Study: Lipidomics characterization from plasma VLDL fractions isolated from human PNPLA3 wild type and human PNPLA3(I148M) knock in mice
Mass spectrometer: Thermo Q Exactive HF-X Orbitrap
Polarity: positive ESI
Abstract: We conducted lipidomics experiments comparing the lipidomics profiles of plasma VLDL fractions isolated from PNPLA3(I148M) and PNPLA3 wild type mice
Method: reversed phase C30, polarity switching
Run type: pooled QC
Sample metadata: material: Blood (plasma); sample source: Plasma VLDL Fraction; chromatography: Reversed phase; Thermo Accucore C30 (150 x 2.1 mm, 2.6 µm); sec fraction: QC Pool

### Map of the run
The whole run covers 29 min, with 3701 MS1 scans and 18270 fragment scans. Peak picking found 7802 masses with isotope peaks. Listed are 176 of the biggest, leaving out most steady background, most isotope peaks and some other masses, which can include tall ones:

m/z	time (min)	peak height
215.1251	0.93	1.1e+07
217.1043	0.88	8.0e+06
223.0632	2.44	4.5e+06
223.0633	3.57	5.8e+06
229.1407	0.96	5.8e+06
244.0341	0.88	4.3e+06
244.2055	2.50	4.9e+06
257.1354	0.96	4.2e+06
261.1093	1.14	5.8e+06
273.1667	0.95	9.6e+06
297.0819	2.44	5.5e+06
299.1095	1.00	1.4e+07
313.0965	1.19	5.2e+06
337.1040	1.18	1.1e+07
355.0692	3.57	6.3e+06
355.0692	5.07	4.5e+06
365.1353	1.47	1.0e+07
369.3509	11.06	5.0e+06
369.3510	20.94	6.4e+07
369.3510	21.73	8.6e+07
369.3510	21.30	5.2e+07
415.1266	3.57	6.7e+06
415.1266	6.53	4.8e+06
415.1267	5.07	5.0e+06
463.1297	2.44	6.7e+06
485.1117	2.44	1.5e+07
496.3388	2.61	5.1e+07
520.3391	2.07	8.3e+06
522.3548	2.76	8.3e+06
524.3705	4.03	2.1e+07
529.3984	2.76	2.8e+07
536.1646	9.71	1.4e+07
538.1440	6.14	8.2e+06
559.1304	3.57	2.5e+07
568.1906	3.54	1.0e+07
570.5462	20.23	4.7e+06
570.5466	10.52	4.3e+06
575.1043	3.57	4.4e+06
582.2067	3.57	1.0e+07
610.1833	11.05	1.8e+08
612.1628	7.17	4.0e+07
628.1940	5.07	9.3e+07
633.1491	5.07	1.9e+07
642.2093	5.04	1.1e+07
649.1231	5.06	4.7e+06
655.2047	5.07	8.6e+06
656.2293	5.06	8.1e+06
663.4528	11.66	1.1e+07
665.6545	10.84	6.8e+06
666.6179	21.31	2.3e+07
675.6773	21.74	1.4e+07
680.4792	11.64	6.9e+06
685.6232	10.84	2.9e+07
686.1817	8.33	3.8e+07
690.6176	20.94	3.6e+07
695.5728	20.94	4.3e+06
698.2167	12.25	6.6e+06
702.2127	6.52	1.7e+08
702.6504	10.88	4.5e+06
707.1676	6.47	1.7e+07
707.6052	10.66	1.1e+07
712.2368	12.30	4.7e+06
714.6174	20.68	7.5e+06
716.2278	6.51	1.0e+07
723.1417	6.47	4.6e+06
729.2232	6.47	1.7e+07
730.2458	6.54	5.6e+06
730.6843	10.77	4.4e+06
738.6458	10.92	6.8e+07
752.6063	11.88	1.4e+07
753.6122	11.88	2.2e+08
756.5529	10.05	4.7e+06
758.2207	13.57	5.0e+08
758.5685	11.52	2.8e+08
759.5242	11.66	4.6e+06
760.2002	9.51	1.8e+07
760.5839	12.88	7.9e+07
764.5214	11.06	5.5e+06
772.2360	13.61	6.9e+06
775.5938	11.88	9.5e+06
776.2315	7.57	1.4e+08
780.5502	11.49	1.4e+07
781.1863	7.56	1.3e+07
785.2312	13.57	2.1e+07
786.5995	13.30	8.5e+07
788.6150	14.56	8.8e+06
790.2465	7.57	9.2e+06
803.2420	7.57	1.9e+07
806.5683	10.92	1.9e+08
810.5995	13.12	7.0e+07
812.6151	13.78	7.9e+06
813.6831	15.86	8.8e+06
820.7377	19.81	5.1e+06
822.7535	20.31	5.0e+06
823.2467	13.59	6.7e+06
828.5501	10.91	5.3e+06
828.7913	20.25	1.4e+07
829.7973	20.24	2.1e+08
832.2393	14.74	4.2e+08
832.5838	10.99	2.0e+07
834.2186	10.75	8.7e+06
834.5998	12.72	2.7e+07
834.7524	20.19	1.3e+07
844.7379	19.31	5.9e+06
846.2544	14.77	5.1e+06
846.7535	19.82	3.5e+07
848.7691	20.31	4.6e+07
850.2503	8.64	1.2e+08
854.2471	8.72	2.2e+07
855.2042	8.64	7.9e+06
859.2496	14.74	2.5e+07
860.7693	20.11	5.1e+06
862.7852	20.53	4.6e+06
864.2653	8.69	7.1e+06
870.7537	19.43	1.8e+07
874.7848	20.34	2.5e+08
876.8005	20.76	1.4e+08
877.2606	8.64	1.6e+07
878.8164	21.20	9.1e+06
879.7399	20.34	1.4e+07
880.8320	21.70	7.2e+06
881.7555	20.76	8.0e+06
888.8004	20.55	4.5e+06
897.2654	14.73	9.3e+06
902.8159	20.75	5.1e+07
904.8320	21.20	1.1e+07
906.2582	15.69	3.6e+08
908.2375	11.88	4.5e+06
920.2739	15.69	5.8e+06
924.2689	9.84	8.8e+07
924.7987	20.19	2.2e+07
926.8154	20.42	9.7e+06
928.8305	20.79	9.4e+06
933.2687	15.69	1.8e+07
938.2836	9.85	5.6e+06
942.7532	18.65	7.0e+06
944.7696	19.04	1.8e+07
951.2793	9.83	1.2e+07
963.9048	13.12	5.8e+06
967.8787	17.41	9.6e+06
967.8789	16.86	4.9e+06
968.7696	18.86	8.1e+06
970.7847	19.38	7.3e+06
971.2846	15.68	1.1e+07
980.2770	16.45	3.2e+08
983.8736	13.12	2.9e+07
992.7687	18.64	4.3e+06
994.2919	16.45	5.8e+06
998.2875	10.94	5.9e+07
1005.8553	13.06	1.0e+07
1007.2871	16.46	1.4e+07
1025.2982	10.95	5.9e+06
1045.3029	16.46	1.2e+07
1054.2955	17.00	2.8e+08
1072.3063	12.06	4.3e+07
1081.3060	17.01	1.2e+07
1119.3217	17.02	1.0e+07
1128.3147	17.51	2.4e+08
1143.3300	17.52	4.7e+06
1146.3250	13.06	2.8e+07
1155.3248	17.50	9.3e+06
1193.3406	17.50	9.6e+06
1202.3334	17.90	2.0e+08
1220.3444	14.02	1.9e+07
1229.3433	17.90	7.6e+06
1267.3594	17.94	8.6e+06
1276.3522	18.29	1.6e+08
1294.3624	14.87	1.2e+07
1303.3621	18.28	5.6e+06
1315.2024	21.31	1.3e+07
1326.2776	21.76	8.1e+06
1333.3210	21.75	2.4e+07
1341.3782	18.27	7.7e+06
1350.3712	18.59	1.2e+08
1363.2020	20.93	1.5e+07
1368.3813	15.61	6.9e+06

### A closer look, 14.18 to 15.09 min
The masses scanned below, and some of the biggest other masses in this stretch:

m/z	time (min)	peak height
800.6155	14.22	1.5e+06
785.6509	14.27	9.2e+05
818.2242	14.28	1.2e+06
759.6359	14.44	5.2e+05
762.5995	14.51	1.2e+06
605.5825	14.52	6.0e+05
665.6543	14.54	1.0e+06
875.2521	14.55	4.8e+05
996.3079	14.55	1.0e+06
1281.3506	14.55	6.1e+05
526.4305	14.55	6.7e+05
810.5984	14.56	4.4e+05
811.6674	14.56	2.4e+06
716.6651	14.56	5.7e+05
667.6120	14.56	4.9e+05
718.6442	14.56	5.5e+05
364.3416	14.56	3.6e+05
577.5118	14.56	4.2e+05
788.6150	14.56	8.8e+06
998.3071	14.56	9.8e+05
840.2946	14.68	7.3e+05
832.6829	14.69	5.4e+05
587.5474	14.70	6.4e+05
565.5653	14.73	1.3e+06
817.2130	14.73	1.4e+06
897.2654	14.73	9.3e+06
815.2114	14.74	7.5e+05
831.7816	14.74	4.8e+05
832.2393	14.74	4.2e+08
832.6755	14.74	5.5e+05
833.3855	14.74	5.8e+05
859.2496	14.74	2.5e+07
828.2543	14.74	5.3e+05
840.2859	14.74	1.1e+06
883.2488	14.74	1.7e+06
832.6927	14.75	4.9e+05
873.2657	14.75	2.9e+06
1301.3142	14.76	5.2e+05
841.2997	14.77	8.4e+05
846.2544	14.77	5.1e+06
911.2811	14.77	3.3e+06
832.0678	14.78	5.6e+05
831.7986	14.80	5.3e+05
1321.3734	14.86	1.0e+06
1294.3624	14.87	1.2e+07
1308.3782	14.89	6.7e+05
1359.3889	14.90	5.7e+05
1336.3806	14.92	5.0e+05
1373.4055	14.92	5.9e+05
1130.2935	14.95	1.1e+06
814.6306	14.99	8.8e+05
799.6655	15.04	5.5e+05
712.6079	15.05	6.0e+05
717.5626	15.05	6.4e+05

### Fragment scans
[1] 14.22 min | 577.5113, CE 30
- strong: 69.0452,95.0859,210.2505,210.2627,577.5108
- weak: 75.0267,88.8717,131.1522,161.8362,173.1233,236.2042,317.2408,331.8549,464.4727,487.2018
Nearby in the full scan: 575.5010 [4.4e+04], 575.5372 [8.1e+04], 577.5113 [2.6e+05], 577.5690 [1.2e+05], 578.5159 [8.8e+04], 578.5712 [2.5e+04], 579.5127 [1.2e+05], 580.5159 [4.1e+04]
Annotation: Fragments with one fitting formula: 95.0859 C7H11+, 69.0452 C3H5N2+.

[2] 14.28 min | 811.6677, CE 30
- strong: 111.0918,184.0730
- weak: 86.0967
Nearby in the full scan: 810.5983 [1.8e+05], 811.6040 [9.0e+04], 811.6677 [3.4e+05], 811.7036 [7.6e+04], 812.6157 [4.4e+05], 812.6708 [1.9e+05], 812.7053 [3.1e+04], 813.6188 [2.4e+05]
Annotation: Lipid: SM 42:3;O2 (C47H91N2O6P, [M+H]+).
Annotated peaks: 184.0730 = C5H15NO4P+; 111.0918 = C6H11N2+; 86.0967 = C5H12N+

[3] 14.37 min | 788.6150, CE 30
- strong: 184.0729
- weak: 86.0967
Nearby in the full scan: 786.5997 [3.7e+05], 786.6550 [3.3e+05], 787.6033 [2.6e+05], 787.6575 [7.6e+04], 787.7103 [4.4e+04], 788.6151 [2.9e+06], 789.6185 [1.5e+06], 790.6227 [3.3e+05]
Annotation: Lipid PC 36:1 (C44H86NO8P, [M+H]+); chains and positions are not fixed.
Annotated peaks: 184.0729 = C5H15NO4P+; 86.0967 = C5H12N+

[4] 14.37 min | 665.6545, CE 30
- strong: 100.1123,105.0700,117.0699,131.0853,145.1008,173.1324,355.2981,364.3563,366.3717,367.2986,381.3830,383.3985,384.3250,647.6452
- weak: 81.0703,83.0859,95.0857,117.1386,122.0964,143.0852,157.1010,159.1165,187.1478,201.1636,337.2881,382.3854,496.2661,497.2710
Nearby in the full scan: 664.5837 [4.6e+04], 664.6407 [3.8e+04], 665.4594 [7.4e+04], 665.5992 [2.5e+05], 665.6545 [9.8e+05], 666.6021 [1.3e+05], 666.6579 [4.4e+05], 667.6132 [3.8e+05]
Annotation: Likely formula C42H84N2O3 ([M+H]+, ion C42H85N2O3+).

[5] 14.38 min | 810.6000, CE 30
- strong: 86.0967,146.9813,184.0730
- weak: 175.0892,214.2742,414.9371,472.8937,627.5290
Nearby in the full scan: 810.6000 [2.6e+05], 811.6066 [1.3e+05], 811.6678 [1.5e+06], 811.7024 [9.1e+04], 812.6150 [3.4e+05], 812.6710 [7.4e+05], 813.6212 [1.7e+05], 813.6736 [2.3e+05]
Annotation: Comes out with scan 3, and together they fit one molecule, C44H86NO8P, as [M+H]+ there and [M+Na]+ here. From this scan alone: Likely formula C46H84NO8P ([M+H]+, ion C46H85NO8P+). Class: Glycerophospholipids. This scan alone may not settle the call.
Annotated peaks: 184.0730 = C5H15NO4P+; 86.0967 = C5H12N+

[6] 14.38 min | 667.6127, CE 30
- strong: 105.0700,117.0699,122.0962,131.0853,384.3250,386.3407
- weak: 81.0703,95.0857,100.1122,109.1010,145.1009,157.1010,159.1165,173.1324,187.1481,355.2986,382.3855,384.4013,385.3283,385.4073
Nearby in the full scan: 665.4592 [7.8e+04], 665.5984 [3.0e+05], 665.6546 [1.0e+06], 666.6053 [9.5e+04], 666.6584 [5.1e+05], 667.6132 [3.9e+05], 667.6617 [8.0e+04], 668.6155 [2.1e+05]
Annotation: Fragments with one fitting formula: 145.1009 C11H13+, 131.0853 C10H11+, 122.0962 C8H12N+, 117.0699 C9H9+, 105.0700 C8H9+, 100.1122 C6H14N+.

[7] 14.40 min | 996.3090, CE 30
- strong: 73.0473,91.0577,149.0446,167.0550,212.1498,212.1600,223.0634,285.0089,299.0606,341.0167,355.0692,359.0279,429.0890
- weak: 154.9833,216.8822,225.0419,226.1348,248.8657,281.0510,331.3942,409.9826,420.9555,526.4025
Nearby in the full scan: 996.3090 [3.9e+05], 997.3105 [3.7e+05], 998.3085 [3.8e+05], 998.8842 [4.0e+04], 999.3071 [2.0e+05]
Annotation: Likely siloxane background ion.

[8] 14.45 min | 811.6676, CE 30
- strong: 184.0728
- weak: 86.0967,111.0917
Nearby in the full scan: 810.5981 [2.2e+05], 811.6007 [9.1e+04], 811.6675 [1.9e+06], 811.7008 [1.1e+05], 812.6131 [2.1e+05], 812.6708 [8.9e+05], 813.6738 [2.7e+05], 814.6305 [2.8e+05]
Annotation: [M+H]+ of SM 42:3;O2, C47H91N2O6P (rule-based lipid annotation). Only the total of carbons and double bonds is known.
Annotated peaks: 184.0728 = C5H15NO4P+; 86.0967 = C5H12N+

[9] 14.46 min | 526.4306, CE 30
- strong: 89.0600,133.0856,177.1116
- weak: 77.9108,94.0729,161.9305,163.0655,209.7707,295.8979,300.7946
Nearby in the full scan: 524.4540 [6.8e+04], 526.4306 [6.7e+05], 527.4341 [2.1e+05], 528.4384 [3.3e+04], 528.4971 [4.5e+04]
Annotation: Likely formula C27H56O8 ([M+NH4]+, ion C27H60NO8+).
Structure candidates for C27H56O8 [M+NH4]+, most likely first: CCCCCCCCCCCCCOCCOCCOCCOCCOCCOCCOCCO, p=19%; CCCCCCCCCCCC(C)OCCOCCOCCOCCOCCOCCOCCO (in silico), p=10%; something else, p=71%

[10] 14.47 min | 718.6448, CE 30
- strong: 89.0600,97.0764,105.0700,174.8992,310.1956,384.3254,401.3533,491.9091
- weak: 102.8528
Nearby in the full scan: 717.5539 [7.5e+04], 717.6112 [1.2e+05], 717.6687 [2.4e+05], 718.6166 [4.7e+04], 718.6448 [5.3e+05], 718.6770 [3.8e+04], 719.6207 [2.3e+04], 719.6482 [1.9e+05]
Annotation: Fragments with one fitting formula: 105.0700 C8H9+, 97.0764 C5H9N2+, 89.0600 C4H9O2+. Often a marker: 89.0600 (polyethylene glycol unit); isomers are possible. Tentative formulas, best first: C44H84N3O4+, score 0.24.

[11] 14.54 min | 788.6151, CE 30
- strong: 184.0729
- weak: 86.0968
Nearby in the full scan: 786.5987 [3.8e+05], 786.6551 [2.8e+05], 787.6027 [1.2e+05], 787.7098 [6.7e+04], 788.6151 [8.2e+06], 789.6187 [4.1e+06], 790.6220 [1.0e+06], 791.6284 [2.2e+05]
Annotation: Lipid PC 36:1 (C44H86NO8P, [M+H]+); chains and positions are not fixed.
Annotated peaks: 184.0729 = C5H15NO4P+; 86.0968 = C5H12N+

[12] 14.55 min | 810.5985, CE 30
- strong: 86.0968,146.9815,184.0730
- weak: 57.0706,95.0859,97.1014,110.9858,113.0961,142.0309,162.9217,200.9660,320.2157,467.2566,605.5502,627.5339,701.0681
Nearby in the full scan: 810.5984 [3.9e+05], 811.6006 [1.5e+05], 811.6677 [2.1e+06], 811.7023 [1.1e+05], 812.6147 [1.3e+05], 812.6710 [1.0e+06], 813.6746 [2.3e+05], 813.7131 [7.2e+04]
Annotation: Comes out with scan 3, and the two masses fit one molecule, C44H86NO8P, as [M+H]+ there and [M+Na]+ here. So this ion is probably C44H86NNaO8P+.
Annotated peaks: 146.9815 = C2H5NaO4P+; 97.1014 = C7H13+; 95.0859 = C7H11+; 86.0968 = C5H12N+; 57.0706 = C4H9+

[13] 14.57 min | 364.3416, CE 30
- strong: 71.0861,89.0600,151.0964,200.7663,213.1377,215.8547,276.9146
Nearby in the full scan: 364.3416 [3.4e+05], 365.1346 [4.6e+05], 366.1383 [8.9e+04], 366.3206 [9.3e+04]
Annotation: Ion formula probably C20H46NO4+.
Structure candidates for C20H42O4 [M+NH4]+, most likely first: 2-[2-(2-tetradecoxyethoxy)ethoxy]ethanol, CCCCCCCCCCCCCCOCCOCCOCCO, p=39%; something else, p=61%
Annotated peaks: 151.0964 = C6H15O4+; 71.0861 = C5H11+

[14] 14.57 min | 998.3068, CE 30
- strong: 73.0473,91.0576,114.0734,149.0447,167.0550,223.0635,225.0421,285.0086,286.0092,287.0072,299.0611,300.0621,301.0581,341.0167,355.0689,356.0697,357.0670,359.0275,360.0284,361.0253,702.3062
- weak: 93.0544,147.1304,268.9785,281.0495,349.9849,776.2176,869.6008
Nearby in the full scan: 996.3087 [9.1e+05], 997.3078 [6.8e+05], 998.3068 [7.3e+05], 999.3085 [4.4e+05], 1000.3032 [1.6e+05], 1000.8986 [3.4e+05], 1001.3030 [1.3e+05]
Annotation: Likely siloxane background ion.

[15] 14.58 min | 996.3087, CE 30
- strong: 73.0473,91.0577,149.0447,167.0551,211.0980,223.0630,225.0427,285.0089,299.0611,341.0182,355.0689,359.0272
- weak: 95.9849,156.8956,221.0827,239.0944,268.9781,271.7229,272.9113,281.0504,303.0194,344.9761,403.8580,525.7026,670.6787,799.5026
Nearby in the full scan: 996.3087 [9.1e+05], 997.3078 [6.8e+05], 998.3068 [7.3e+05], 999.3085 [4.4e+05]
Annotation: Likely siloxane background ion.

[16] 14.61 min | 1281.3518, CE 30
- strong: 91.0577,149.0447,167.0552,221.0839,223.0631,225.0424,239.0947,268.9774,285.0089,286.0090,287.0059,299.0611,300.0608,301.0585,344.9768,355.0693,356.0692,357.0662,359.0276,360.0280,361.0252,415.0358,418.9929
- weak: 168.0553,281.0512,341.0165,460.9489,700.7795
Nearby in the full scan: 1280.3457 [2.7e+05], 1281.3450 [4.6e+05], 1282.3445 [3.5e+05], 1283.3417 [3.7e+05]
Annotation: Likely siloxane background ion.

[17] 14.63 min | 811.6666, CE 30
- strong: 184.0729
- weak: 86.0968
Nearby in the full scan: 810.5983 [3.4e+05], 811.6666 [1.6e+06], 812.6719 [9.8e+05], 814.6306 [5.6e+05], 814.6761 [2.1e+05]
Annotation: Probably SM 42:3;O2, C47H91N2O6P, as [M+H]+.
Annotated peaks: 184.0729 = C5H15NO4P+; 86.0968 = C5H12N+

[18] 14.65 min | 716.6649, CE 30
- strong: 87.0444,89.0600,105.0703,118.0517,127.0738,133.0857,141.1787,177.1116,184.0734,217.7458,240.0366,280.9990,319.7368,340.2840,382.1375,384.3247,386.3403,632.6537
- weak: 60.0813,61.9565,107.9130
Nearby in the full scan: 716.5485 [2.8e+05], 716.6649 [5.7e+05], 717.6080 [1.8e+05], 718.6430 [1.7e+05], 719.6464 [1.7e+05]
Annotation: Fragments with one fitting formula: 133.0857 C6H13O3+, 105.0703 C8H9+, 89.0600 C4H9O2+, 87.0444 C4H7O2+, 60.0813 C3H10N+. Often a marker: 133.0857 (polyethylene glycol unit), 89.0600 (polyethylene glycol unit); isomers are possible.

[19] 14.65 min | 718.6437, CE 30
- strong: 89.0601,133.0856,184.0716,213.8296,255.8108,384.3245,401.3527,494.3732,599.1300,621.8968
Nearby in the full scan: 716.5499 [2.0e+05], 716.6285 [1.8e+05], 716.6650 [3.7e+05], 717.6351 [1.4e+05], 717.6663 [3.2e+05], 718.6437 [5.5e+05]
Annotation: Fragments with one fitting formula: 133.0856 C6H13O3+, 89.0601 C4H9O2+. Often a marker: 133.0856 (polyethylene glycol unit), 89.0601 (polyethylene glycol unit); isomers are possible.

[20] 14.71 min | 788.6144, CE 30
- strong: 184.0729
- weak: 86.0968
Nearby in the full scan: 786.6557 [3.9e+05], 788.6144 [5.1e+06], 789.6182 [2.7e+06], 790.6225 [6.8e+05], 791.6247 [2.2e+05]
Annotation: Lipid PC 36:1 (C44H86NO8P, [M+H]+); chains and positions are not fixed.
Annotated peaks: 184.0729 = C5H15NO4P+; 86.0968 = C5H12N+

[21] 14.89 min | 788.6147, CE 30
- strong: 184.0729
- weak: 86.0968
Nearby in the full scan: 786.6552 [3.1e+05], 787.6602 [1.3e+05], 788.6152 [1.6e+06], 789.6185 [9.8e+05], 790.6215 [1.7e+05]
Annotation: [M+H]+ of PC 36:1, C44H86NO8P (rule-based lipid annotation).
Annotated peaks: 184.0729 = C5H15NO4P+; 86.0968 = C5H12N+

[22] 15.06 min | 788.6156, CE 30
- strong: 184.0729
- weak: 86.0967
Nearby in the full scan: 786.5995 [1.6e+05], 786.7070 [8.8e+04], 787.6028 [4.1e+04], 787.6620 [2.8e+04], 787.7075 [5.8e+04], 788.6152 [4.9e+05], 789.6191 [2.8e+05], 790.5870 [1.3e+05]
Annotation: Fragments are those of a phosphatidylcholine. Mass fits PC 36:1, C44H86NO8P, as [M+H]+. Only the total of carbons and double bonds is known.
Annotated peaks: 184.0729 = C5H15NO4P+; 86.0967 = C5H12N+

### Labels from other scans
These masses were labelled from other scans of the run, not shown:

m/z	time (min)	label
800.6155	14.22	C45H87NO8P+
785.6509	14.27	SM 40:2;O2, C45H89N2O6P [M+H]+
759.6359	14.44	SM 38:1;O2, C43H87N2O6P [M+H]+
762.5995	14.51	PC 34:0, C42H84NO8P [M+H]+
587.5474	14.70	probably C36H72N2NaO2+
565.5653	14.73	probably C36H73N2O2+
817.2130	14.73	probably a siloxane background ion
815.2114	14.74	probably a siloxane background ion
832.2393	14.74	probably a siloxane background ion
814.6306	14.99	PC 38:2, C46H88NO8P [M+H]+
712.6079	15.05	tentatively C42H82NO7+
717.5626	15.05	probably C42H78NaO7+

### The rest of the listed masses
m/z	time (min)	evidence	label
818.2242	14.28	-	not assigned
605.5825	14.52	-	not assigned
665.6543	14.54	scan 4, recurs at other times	probably C42H84N2O3 [M+H]+ (perhaps background, or a peak's tail)
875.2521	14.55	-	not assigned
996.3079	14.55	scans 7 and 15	probably a siloxane background ion
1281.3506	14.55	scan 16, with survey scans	probably an isotope peak of 1280.3492
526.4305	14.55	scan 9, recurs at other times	probably C27H56O8 [M+NH4]+ (perhaps background, or a peak's tail)
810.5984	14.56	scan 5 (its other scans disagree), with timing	probably C46H84NO8P [M+H]+, though it may just be [M+Na]+ of the molecule that gives 788.6150 (PC 36:1)
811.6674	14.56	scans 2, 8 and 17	SM 42:3;O2, C47H91N2O6P [M+H]+
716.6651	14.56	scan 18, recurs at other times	not assigned (perhaps background, or a peak's tail)
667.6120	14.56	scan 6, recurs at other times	not assigned (perhaps background, or a peak's tail)
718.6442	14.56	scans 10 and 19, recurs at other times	not assigned (perhaps background, or a peak's tail)
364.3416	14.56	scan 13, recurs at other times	tentatively C20H46NO4+ (perhaps background, or a peak's tail)
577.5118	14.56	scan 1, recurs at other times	not assigned (perhaps background, or a peak's tail)
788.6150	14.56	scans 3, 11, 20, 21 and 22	PC 36:1, C44H86NO8P [M+H]+
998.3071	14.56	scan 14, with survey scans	probably an isotope peak of 996.3079
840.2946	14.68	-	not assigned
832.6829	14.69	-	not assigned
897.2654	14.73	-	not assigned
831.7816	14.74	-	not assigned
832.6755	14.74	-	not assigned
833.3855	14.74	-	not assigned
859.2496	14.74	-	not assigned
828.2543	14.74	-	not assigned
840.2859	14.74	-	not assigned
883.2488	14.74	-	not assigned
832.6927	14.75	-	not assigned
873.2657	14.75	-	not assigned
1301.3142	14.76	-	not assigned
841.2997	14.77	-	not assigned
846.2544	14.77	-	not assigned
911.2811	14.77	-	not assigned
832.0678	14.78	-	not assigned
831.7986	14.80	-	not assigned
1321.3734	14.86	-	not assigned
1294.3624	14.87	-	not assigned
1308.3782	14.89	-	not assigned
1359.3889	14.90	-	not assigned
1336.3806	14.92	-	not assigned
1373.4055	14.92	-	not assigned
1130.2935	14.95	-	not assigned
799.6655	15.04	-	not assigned